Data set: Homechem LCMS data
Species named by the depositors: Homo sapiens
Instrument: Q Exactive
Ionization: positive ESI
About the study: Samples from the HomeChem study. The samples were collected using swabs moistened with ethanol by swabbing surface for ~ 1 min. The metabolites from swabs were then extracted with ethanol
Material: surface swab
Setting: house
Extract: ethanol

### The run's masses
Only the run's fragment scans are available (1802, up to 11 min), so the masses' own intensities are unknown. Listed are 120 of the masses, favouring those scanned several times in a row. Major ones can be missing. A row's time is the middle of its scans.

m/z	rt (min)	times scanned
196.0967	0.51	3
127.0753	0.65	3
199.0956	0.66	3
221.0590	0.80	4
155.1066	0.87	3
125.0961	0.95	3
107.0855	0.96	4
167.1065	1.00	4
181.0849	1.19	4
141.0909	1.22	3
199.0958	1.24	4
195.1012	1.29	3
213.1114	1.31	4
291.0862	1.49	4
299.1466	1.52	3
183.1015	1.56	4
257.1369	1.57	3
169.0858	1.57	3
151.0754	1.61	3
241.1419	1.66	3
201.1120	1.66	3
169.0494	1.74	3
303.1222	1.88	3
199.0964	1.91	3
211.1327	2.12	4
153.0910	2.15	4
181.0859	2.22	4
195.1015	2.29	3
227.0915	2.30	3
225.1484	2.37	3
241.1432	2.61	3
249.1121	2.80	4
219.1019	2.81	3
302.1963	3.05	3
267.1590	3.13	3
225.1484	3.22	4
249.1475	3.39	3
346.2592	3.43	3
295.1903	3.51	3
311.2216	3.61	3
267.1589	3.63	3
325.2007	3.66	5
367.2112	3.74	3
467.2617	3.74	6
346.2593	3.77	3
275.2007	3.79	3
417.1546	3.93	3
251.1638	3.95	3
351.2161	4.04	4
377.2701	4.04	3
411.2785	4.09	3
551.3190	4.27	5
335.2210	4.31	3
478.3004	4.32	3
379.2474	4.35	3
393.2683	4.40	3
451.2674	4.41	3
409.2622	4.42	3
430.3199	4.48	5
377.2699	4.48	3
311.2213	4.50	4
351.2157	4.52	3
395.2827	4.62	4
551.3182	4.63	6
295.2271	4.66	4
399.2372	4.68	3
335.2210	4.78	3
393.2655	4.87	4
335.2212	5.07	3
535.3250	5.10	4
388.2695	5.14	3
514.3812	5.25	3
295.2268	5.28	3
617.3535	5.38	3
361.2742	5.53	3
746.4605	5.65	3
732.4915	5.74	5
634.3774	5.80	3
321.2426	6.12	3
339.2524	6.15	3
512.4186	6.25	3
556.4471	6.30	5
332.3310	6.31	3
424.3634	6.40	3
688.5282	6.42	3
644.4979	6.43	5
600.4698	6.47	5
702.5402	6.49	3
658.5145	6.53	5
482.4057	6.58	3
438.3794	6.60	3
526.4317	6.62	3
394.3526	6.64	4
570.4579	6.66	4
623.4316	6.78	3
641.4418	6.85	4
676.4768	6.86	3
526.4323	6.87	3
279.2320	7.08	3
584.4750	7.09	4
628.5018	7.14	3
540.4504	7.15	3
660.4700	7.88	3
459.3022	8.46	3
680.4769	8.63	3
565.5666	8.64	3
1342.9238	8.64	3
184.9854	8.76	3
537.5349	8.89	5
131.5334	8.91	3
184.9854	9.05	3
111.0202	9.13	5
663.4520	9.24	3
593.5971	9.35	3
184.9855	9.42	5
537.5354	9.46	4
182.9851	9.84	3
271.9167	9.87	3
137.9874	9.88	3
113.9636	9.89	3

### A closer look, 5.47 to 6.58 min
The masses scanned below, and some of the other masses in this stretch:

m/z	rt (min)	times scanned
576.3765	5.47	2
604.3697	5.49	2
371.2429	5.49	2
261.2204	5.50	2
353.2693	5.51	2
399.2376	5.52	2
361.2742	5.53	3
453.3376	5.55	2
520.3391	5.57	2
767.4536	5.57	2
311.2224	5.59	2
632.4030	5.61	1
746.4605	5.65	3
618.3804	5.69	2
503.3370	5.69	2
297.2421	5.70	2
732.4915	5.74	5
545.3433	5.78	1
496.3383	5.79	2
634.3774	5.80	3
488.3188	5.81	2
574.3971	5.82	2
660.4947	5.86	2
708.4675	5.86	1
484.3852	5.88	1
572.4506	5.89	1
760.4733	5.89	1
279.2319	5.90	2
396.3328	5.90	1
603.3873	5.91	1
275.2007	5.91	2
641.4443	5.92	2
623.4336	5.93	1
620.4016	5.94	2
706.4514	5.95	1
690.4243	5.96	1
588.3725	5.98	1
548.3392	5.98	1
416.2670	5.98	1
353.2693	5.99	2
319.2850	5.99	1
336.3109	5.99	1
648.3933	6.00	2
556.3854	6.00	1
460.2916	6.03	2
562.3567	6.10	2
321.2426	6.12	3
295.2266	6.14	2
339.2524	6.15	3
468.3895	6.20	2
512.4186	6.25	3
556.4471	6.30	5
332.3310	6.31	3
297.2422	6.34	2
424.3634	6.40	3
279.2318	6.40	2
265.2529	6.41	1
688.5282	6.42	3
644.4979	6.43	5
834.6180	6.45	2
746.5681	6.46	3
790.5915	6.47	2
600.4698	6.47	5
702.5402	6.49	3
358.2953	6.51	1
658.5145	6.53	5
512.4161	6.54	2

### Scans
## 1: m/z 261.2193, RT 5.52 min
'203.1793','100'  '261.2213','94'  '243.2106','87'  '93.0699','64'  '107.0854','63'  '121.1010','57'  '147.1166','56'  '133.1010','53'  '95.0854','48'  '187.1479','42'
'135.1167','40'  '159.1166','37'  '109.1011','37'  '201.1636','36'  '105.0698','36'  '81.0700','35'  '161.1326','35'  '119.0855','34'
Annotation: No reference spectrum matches. Formula: undetermined. By mass alone: 159.1166 C12H15+, 147.1166 C11H15+, 135.1167 C10H15+, 133.1010 C10H13+, 109.1011 C8H13+, 107.0854 C8H11+, 105.0698 C8H9+, 95.0854 C7H11+, 81.0700 C6H9+.

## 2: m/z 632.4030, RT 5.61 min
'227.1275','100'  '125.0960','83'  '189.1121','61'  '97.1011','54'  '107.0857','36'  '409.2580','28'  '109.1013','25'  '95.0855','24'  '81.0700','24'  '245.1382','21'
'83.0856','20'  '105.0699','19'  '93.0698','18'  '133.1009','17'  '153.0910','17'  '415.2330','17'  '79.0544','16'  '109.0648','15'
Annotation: Likely formula C32H54O11 ([M+NH4]+, ion C32H58NO11+).
Annotated peaks:
- 415.2330: C21H35O8+
- 409.2580: C23H37O6+
- 245.1382: C12H21O5+
- 227.1275: C12H19O4+
- 189.1121: C9H17O4+
- 153.0910: C9H13O2+
- 133.1009: C10H13+
- 109.1013: C8H13+
- 109.0648: C7H9O+
- 107.0857: C8H11+
- 105.0699: C8H9+
- 97.1011: C7H13+
- 95.0855: C7H11+
- 93.0698: C7H9+
- 83.0856: C6H11+
- 81.0700: C6H9+
- 79.0544: C6H7+

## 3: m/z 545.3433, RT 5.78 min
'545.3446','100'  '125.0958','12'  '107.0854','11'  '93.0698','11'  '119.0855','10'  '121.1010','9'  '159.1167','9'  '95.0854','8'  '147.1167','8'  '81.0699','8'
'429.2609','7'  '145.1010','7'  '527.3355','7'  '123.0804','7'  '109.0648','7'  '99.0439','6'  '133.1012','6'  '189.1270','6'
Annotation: Likely formula C30H50O7 ([M+Na]+, ion C30H50NaO7+). A better scan would help confirm this.
Annotated peaks:
- 545.3446: C30H50NaO7+ precursor
- 527.3355: C30H48NaO6+
- 429.2609: C24H38NaO5+
- 189.1270: C13H17O+
- 159.1167: C12H15+
- 147.1167: C11H15+
- 145.1010: C11H13+
- 133.1012: C10H13+
- 119.0855: C9H11+
- 109.0648: C7H9O+
- 107.0854: C8H11+
- 99.0439: C5H7O2+
- 95.0854: C7H11+
- 93.0698: C7H9+
- 81.0699: C6H9+

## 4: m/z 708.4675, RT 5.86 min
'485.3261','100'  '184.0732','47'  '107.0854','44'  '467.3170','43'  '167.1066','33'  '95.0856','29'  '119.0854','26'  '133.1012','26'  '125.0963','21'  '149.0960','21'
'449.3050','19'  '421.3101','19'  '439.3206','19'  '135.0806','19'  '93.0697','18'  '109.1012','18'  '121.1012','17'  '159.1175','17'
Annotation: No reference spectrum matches. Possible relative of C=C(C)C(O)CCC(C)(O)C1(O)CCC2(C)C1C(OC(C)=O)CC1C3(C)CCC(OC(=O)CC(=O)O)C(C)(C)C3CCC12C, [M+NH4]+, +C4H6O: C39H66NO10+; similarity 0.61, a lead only. Formula: undetermined. By mass alone: 149.0960 C10H13O+, 133.1012 C10H13+, 119.0854 C9H11+, 109.1012 C8H13+, 107.0854 C8H11+, 95.0856 C7H11+, 93.0697 C7H9+.

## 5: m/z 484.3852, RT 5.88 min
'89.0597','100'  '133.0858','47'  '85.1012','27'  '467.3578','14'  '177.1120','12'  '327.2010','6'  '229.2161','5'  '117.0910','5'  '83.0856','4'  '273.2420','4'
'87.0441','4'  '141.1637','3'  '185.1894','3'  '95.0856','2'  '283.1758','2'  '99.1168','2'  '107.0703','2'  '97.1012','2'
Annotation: Tentatively CCCCCCCCCCOCCOCCOCCOCCOCCOCCOCCO or a related isomer (C24H50O8, [M+NH4]+). Class: Organooxygen compounds.
Annotated peaks:
- 467.3578: C24H51O8+
- 327.2010: C14H31O8+
- 229.2161: C14H29O2+
- 177.1120: C8H17O4+
- 133.0858: C6H13O3+
- 117.0910: C6H13O2+
- 89.0597: C4H9O2+
- 85.1012: C6H13+
- 83.0856: C6H11+

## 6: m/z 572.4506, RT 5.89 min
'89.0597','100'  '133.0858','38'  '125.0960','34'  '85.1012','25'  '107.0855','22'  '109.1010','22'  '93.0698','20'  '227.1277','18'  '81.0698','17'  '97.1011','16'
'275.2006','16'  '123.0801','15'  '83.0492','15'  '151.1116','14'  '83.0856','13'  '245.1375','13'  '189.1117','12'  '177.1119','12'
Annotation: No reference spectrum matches. Ranked ion formulas (unconfirmed): C32H62NO7+ 0.62. Assuming C32H62NO7+: assigned ions: 275.2006 C18H27O2+, 245.1375 C12H21O5+, 227.1277 C12H19O4+, 189.1117 C9H17O4+, 151.1116 C10H15O+, 109.1010 C8H13+, 107.0855 C8H11+, 97.1011 C7H13+, 93.0698 C7H9+, 85.1012 C6H13+, 83.0856 C6H11+, 83.0492 C5H7O+, 81.0698 C6H9+.

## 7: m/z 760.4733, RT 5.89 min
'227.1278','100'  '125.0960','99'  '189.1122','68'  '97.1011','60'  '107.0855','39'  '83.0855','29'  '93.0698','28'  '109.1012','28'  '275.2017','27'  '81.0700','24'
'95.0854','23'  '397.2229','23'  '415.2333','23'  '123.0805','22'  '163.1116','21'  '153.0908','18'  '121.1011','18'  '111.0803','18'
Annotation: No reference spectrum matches. Formula: undetermined. By mass alone: 163.1116 C11H15O+, 111.0803 C7H11O+, 109.1012 C8H13+, 107.0855 C8H11+, 97.1011 C7H13+, 95.0854 C7H11+, 93.0698 C7H9+, 83.0855 C6H11+, 81.0700 C6H9+.

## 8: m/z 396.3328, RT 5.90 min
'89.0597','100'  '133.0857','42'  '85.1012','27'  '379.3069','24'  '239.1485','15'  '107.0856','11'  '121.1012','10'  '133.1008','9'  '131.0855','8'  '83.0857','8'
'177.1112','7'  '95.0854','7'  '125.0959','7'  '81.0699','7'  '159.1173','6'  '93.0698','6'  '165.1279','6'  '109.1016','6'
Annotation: Likely formula C20H42O6 ([M+NH4]+, ion C20H46NO6+). Class: Organooxygen compounds. A better scan would help confirm this.
Annotated peaks:
- 379.3069: C20H43O6+
- 239.1485: C10H23O6+
- 177.1112: C8H17O4+
- 165.1279: C11H17O+
- 159.1173: C12H15+
- 133.1008: C10H13+
- 133.0857: C6H13O3+
- 131.0855: C10H11+
- 109.1016: C8H13+
- 107.0856: C8H11+
- 95.0854: C7H11+
- 93.0698: C7H9+
- 89.0597: C4H9O2+
- 85.1012: C6H13+
- 83.0857: C6H11+
- 81.0699: C6H9+
Chance of each structure for C20H42O6 [M+NH4]+:
- 2-[2-[2-[2-(2-decoxyethoxy)ethoxy]ethoxy]ethoxy]ethanol, CCCCCCCCCCOCCOCCOCCOCCOCCO: 50%
- CCCCC(C)CCCCOCCOCCOCCOCCOCCO: 6%
- CCCCCC(CCC)COCCOCCOCCOCCOCCO: 4%
- other: 40%

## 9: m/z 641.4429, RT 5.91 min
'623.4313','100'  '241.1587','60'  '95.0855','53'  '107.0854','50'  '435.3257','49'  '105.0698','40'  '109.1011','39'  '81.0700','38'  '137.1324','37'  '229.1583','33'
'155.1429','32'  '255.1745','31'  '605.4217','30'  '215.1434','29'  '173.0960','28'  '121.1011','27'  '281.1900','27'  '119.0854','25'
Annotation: Best ion formula, uncertain: C39H61O7+. This ion alone may not settle the call.
Annotated peaks:
- 623.4313: C39H59O6+
- 605.4217: C39H57O5+
- 435.3257: C30H43O2+
- 281.1900: C20H25O+
- 255.1745: C18H23O+
- 241.1587: C17H21O+
- 229.1583: C16H21O+
- 215.1434: C15H19O+
- 173.0960: C12H13O+
- 155.1429: C10H19O+
- 137.1324: C10H17+
- 119.0854: C9H11+
- 109.1011: C8H13+
- 107.0854: C8H11+
- 105.0698: C8H9+
- 95.0855: C7H11+
- 81.0700: C6H9+

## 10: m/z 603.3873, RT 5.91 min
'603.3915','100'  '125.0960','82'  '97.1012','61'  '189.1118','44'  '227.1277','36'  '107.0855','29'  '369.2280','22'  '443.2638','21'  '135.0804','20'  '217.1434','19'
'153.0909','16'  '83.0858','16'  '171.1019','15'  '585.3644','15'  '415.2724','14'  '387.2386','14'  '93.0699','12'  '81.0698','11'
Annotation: Best ion formula, uncertain: C35H55O8+. A better scan would help confirm this.
Annotated peaks:
- 603.3915: C35H55O8+ precursor
- 443.2638: C23H39O8+
- 387.2386: C20H35O7+
- 369.2280: C20H33O6+
- 227.1277: C12H19O4+
- 217.1434: C11H21O4+
- 189.1118: C9H17O4+
- 171.1019: C9H15O3+
- 153.0909: C9H13O2+
- 107.0855: C8H11+
- 97.1012: C7H13+
- 93.0699: C7H9+
- 83.0858: C6H11+
- 81.0698: C6H9+

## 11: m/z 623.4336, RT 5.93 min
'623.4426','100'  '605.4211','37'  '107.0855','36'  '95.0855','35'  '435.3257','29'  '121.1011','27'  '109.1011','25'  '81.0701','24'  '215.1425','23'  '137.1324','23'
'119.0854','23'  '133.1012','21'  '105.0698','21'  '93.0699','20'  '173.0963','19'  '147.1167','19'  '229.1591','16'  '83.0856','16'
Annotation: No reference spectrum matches. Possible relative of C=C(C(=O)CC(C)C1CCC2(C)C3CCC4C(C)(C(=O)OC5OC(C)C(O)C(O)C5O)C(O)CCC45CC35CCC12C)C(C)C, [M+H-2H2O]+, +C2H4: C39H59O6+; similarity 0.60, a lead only. Ranked ion formulas (unconfirmed): C38H60N2O3P+ 0.09. Neutral losses: H2O to 605.4211. By mass alone: 147.1167 C11H15+, 137.1324 C10H17+, 133.1012 C10H13+, 119.0854 C9H11+, 109.1011 C8H13+, 107.0855 C8H11+, 105.0698 C8H9+, 95.0855 C7H11+, 93.0699 C7H9+, 83.0856 C6H11+, 81.0701 C6H9+.

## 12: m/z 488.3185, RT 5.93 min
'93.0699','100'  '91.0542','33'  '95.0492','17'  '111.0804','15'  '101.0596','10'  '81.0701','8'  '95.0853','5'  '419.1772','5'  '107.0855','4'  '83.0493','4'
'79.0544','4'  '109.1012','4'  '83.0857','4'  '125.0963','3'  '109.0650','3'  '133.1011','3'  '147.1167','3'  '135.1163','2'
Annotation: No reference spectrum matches. Ranked ion formulas (unconfirmed): C29H46NO3S+ 0.26. By mass alone: 111.0804 C7H11O+, 101.0596 C5H9O2+, 95.0853 C7H11+, 95.0492 C6H7O+, 93.0699 C7H9+, 91.0542 C7H7+, 81.0701 C6H9+. Often a marker: 91.0542 (benzyl or tropylium); isomers are possible.

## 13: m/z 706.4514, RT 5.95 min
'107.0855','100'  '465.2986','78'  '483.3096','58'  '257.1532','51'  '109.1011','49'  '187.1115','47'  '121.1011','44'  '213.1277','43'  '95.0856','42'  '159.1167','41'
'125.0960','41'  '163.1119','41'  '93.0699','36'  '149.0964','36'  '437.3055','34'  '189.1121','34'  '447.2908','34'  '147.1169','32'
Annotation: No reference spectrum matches. Formula: undetermined. By mass alone: 163.1119 C11H15O+, 159.1167 C12H15+, 149.0964 C10H13O+, 147.1169 C11H15+, 109.1011 C8H13+, 107.0855 C8H11+, 95.0856 C7H11+, 93.0699 C7H9+.

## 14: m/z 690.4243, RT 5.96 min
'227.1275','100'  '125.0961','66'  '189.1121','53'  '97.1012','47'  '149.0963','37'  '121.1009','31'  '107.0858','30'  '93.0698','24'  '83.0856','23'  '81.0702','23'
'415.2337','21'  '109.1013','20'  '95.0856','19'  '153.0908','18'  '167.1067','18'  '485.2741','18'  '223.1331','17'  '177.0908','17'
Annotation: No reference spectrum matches. Formula: undetermined. By mass alone: 149.0963 C10H13O+, 109.1013 C8H13+, 107.0858 C8H11+, 97.1012 C7H13+, 95.0856 C7H11+, 93.0698 C7H9+, 83.0856 C6H11+, 81.0702 C6H9+.

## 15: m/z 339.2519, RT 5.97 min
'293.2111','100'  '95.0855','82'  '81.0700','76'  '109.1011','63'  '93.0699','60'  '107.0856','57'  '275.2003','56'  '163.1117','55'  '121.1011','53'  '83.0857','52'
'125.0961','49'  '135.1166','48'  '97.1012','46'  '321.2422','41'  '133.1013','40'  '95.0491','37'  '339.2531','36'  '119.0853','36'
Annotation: A weak lead: FA 18:3;O2 ethyl ester, C20H34O4, [M+H]+.
Annotated peaks:
- 339.2531: C20H35O4+ precursor
- 321.2422: C20H33O3+
- 293.2111: C18H29O3+
- 275.2003: C18H27O2+
- 163.1117: C11H15O+
- 135.1166: C10H15+
- 133.1013: C10H13+
- 119.0853: C9H11+
- 109.1011: C8H13+
- 107.0856: C8H11+
- 97.1012: C7H13+
- 95.0855: C7H11+
- 95.0491: C6H7O+
- 93.0699: C7H9+
- 83.0857: C6H11+
- 81.0700: C6H9+

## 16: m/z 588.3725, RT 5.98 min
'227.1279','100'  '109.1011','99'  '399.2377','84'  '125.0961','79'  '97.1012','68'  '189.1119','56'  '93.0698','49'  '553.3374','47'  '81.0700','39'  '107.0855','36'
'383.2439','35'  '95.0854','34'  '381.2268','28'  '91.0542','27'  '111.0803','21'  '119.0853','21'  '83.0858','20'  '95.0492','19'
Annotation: Best ion formula, uncertain: C30H54NO10+.
Annotated peaks:
- 553.3374: C30H49O9+
- 399.2377: C21H35O7+
- 383.2439: C21H35O6+
- 381.2268: C21H33O6+
- 227.1279: C12H19O4+
- 189.1119: C9H17O4+
- 119.0853: C9H11+
- 111.0803: C7H11O+
- 109.1011: C8H13+
- 107.0855: C8H11+
- 97.1012: C7H13+
- 95.0854: C7H11+
- 95.0492: C6H7O+
- 93.0698: C7H9+
- 91.0542: C7H7+
- 83.0858: C6H11+
- 81.0700: C6H9+

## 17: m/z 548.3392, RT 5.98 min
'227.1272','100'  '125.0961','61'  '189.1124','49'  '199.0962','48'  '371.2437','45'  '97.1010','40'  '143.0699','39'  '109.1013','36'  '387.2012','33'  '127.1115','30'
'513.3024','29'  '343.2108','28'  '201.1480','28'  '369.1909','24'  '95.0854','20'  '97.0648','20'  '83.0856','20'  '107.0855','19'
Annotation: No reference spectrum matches. Formula: undetermined. Neutral losses: H2O + NH3 to 513.3024. By mass alone: 127.1115 C8H15O+, 109.1013 C8H13+, 107.0855 C8H11+, 97.1010 C7H13+, 97.0648 C6H9O+, 95.0854 C7H11+, 83.0856 C6H11+.

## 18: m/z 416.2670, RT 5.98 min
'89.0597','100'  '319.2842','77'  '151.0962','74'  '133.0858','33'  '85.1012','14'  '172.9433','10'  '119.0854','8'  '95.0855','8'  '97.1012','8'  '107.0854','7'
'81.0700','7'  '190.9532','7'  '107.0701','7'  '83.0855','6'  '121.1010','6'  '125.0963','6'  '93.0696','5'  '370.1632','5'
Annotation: [M+NH4]+ of C18H38O7S; probably 2-[2-(2-dodecoxyethoxy)ethoxy]ethyl hydrogen sulfate, CCCCCCCCCCCCOCCOCCOCCOS(=O)(=O)O or a near isomer.
Annotated peaks:
- 319.2842: C18H39O4+
- 151.0962: C6H15O4+
- 133.0858: C6H13O3+
- 119.0854: C9H11+
- 107.0854: C8H11+
- 107.0701: C4H11O3+
- 97.1012: C7H13+
- 95.0855: C7H11+
- 93.0696: C7H9+
- 89.0597: C4H9O2+
- 85.1012: C6H13+
- 83.0855: C6H11+
- 81.0700: C6H9+

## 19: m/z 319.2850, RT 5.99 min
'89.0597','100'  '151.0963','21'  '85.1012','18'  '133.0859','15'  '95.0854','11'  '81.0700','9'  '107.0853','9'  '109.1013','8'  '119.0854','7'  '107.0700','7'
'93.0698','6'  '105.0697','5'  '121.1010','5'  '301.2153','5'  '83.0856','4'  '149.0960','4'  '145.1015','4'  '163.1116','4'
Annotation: [M+H]+ of C18H38O4; probably Triethylene Glycol Monododecyl Ether, CCCCCCCCCCCCOCCOCCOCCO or a near isomer. Class: Organooxygen compounds.
Annotated peaks:
- 151.0963: C6H15O4+
- 119.0854: C9H11+
- 109.1013: C8H13+
- 107.0853: C8H11+
- 107.0700: C4H11O3+
- 105.0697: C8H9+
- 95.0854: C7H11+
- 93.0698: C7H9+
- 85.1012: C6H13+
- 83.0856: C6H11+
- 81.0700: C6H9+
Chance of each structure for C18H38O4 [M+H]+:
- Triethylene Glycol Monododecyl Ether, CCCCCCCCCCCCOCCOCCOCCO: 38%
- other: 62%

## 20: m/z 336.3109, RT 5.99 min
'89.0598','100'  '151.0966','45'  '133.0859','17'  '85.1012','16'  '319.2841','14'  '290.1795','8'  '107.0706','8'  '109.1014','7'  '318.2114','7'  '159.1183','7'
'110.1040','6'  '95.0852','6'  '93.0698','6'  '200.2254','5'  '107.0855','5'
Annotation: Appears at about the same time as scan 19, and together they fit one molecule, C18H38O4, as [M+H]+ there and [M+NH4]+ here. [M+NH4]+ of C18H38O4; probably Triethylene Glycol Monododecyl Ether, CCCCCCCCCCCCOCCOCCOCCO or a near isomer.
Annotated peaks:
- 319.2841: C18H39O4+
- 151.0966: C6H15O4+
- 109.1014: C8H13+
- 107.0855: C8H11+
- 107.0706: C4H11O3+
- 95.0852: C7H11+
- 93.0698: C7H9+
- 85.1012: C6H13+

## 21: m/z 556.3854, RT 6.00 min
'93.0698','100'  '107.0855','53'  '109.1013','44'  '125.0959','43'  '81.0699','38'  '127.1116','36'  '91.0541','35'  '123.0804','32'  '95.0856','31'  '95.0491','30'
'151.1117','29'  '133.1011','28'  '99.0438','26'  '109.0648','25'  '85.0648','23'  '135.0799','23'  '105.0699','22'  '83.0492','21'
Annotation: Best ion formula, uncertain: C30H54NO8+. This ion alone may not settle the call.
Annotated peaks:
- 151.1117: C10H15O+
- 133.1011: C10H13+
- 127.1116: C8H15O+
- 109.1013: C8H13+
- 109.0648: C7H9O+
- 107.0855: C8H11+
- 105.0699: C8H9+
- 99.0438: C5H7O2+
- 95.0856: C7H11+
- 95.0491: C6H7O+
- 93.0698: C7H9+
- 91.0541: C7H7+
- 85.0648: C5H9O+
- 83.0492: C5H7O+
- 81.0699: C6H9+

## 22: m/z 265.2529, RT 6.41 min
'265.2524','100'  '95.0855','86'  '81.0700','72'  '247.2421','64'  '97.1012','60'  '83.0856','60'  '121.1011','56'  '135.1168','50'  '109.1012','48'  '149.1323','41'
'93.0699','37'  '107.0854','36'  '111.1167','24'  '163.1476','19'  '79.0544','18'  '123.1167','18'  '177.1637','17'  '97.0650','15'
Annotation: [M+H-H2O]+ of FA 18:1, C18H34O2; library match, given at the level the spectrum supports.
Annotated peaks:
- 265.2524: C18H33O+ precursor
- 247.2421: C18H31+
- 177.1637: C13H21+
- 163.1476: C12H19+
- 149.1323: C11H17+
- 135.1168: C10H15+
- 123.1167: C9H15+
- 111.1167: C8H15+
- 109.1012: C8H13+
- 107.0854: C8H11+
- 97.1012: C7H13+
- 97.0650: C6H9O+
- 95.0855: C7H11+
- 93.0699: C7H9+
- 83.0856: C6H11+
- 81.0700: C6H9+
- 79.0544: C6H7+

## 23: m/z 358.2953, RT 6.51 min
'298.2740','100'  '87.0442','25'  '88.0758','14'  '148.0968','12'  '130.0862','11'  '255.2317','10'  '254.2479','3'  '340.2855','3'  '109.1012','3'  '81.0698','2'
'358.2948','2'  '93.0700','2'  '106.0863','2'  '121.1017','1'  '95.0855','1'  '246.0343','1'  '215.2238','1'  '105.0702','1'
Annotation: Composition C20H40NO4+; not identified further.
Annotated peaks:
- 358.2948: C20H40NO4+ precursor
- 298.2740: C18H36NO2+
- 255.2317: C16H31O2+
- 148.0968: C6H14NO3+
- 130.0862: C6H12NO2+
- 88.0758: C4H10NO+
- 87.0442: C4H7O2+

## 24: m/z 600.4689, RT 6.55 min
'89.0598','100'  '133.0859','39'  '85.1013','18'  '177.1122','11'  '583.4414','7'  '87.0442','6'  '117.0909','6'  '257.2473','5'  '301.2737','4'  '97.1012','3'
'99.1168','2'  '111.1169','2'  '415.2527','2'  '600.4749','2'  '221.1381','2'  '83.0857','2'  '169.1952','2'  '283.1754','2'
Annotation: Tentatively CCCCCCCCCCOCC(C)OCC(C)OCCOCCOCCOCCOCCOCCOCCO or a related isomer (C30H62O10, [M+NH4]+). Class: Organooxygen compounds.
Annotated peaks:
- 600.4749: C30H66NO10+ precursor
- 583.4414: C30H63O10+
- 301.2737: C18H37O3+
- 257.2473: C16H33O2+
- 177.1122: C8H17O4+
- 133.0859: C6H13O3+
- 117.0909: C6H13O2+
- 89.0598: C4H9O2+
- 87.0442: C4H7O2+
- 85.1013: C6H13+

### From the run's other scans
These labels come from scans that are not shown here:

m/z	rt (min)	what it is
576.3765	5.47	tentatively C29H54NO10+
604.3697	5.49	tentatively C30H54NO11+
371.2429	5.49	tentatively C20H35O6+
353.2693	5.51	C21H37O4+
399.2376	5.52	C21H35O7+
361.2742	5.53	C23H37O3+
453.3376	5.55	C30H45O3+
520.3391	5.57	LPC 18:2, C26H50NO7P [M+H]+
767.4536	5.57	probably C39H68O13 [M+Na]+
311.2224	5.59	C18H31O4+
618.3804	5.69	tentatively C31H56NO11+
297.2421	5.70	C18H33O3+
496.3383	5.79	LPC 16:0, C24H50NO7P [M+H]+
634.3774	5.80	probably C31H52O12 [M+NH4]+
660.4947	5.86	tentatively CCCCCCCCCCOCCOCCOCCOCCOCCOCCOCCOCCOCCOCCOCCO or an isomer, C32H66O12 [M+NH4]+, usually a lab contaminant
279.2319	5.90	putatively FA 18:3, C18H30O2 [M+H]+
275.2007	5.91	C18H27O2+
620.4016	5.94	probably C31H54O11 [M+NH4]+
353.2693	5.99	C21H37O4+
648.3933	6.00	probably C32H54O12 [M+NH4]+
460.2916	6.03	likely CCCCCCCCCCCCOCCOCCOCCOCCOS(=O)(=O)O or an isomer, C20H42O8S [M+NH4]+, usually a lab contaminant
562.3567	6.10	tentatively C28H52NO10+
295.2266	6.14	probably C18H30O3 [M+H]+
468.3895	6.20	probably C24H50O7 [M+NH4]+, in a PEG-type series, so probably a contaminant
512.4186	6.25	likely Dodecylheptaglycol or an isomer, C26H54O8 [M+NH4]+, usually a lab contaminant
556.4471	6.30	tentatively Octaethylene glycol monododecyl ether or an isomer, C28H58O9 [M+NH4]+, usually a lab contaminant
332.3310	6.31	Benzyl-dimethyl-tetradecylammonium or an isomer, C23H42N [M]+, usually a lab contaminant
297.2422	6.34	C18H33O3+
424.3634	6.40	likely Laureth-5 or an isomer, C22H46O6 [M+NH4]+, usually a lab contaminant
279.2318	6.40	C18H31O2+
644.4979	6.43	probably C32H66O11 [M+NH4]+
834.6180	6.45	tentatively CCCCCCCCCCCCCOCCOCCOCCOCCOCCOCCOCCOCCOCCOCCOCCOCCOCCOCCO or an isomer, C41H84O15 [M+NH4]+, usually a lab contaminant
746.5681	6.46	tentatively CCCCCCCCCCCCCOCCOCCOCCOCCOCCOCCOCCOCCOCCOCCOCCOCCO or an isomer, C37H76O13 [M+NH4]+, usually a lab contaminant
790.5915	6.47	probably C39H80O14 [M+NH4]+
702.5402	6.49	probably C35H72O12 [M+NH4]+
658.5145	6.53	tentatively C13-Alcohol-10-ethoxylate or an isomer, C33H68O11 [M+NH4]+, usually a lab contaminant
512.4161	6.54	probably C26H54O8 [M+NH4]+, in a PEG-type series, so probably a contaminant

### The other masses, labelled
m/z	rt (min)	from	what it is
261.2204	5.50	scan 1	unassigned
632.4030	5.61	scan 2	probably C32H54O11 [M+NH4]+
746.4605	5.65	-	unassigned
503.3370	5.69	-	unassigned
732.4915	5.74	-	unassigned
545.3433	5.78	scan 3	probably C30H50O7 [M+Na]+
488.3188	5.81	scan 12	unassigned
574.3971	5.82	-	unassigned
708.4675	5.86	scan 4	unassigned
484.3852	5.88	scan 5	tentatively CCCCCCCCCCOCCOCCOCCOCCOCCOCCOCCO or an isomer, C24H50O8 [M+NH4]+, usually a lab contaminant
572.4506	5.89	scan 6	unassigned
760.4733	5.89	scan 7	unassigned
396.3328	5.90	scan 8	probably C20H42O6 [M+NH4]+
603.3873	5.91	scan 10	tentatively C35H55O8+
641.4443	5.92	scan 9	tentatively C39H61O7+
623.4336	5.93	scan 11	unassigned
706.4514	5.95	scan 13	unassigned
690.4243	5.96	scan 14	unassigned
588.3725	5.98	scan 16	tentatively C30H54NO10+
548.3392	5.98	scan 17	unassigned
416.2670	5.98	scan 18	likely 2-[2-(2-dodecoxyethoxy)ethoxy]ethyl hydrogen sulfate or an isomer, C18H38O7S [M+NH4]+, usually a lab contaminant
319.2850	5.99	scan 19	likely Triethylene Glycol Monododecyl Ether or an isomer, C18H38O4 [M+H]+, usually a lab contaminant
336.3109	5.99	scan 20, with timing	probably [M+NH4]+ of the molecule that gives 319.2850 (likely Triethylene Glycol Monododecyl Ether or an isomer), usually a lab contaminant
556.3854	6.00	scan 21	tentatively C30H54NO8+
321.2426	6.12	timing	probably [M+H-H2O]+ of the molecule that gives 339.2524 (tentatively FA 18:3;O2 ethyl ester)
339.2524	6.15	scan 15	tentatively FA 18:3;O2 ethyl ester, C20H34O4 [M+H]+
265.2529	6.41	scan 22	putatively FA 18:1, C18H34O2 [M+H-H2O]+
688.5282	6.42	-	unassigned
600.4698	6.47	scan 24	tentatively CCCCCCCCCCOCC(C)OCC(C)OCCOCCOCCOCCOCCOCCOCCO or an isomer, C30H62O10 [M+NH4]+, usually a lab contaminant
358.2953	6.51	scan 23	C20H40NO4+

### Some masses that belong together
- At 5.99 min, 2 masses probably come from one molecule, likely Triethylene Glycol Monododecyl Ether or an isomer (C18H38O4), usually a lab contaminant: 319.2850 [M+H]+ and 336.3109 [M+NH4]+.
- At 6.15 min, 2 masses probably come from one molecule, tentatively FA 18:3;O2 ethyl ester (C20H34O4): 339.2524 [M+H]+ and 321.2426 [M+H-H2O]+.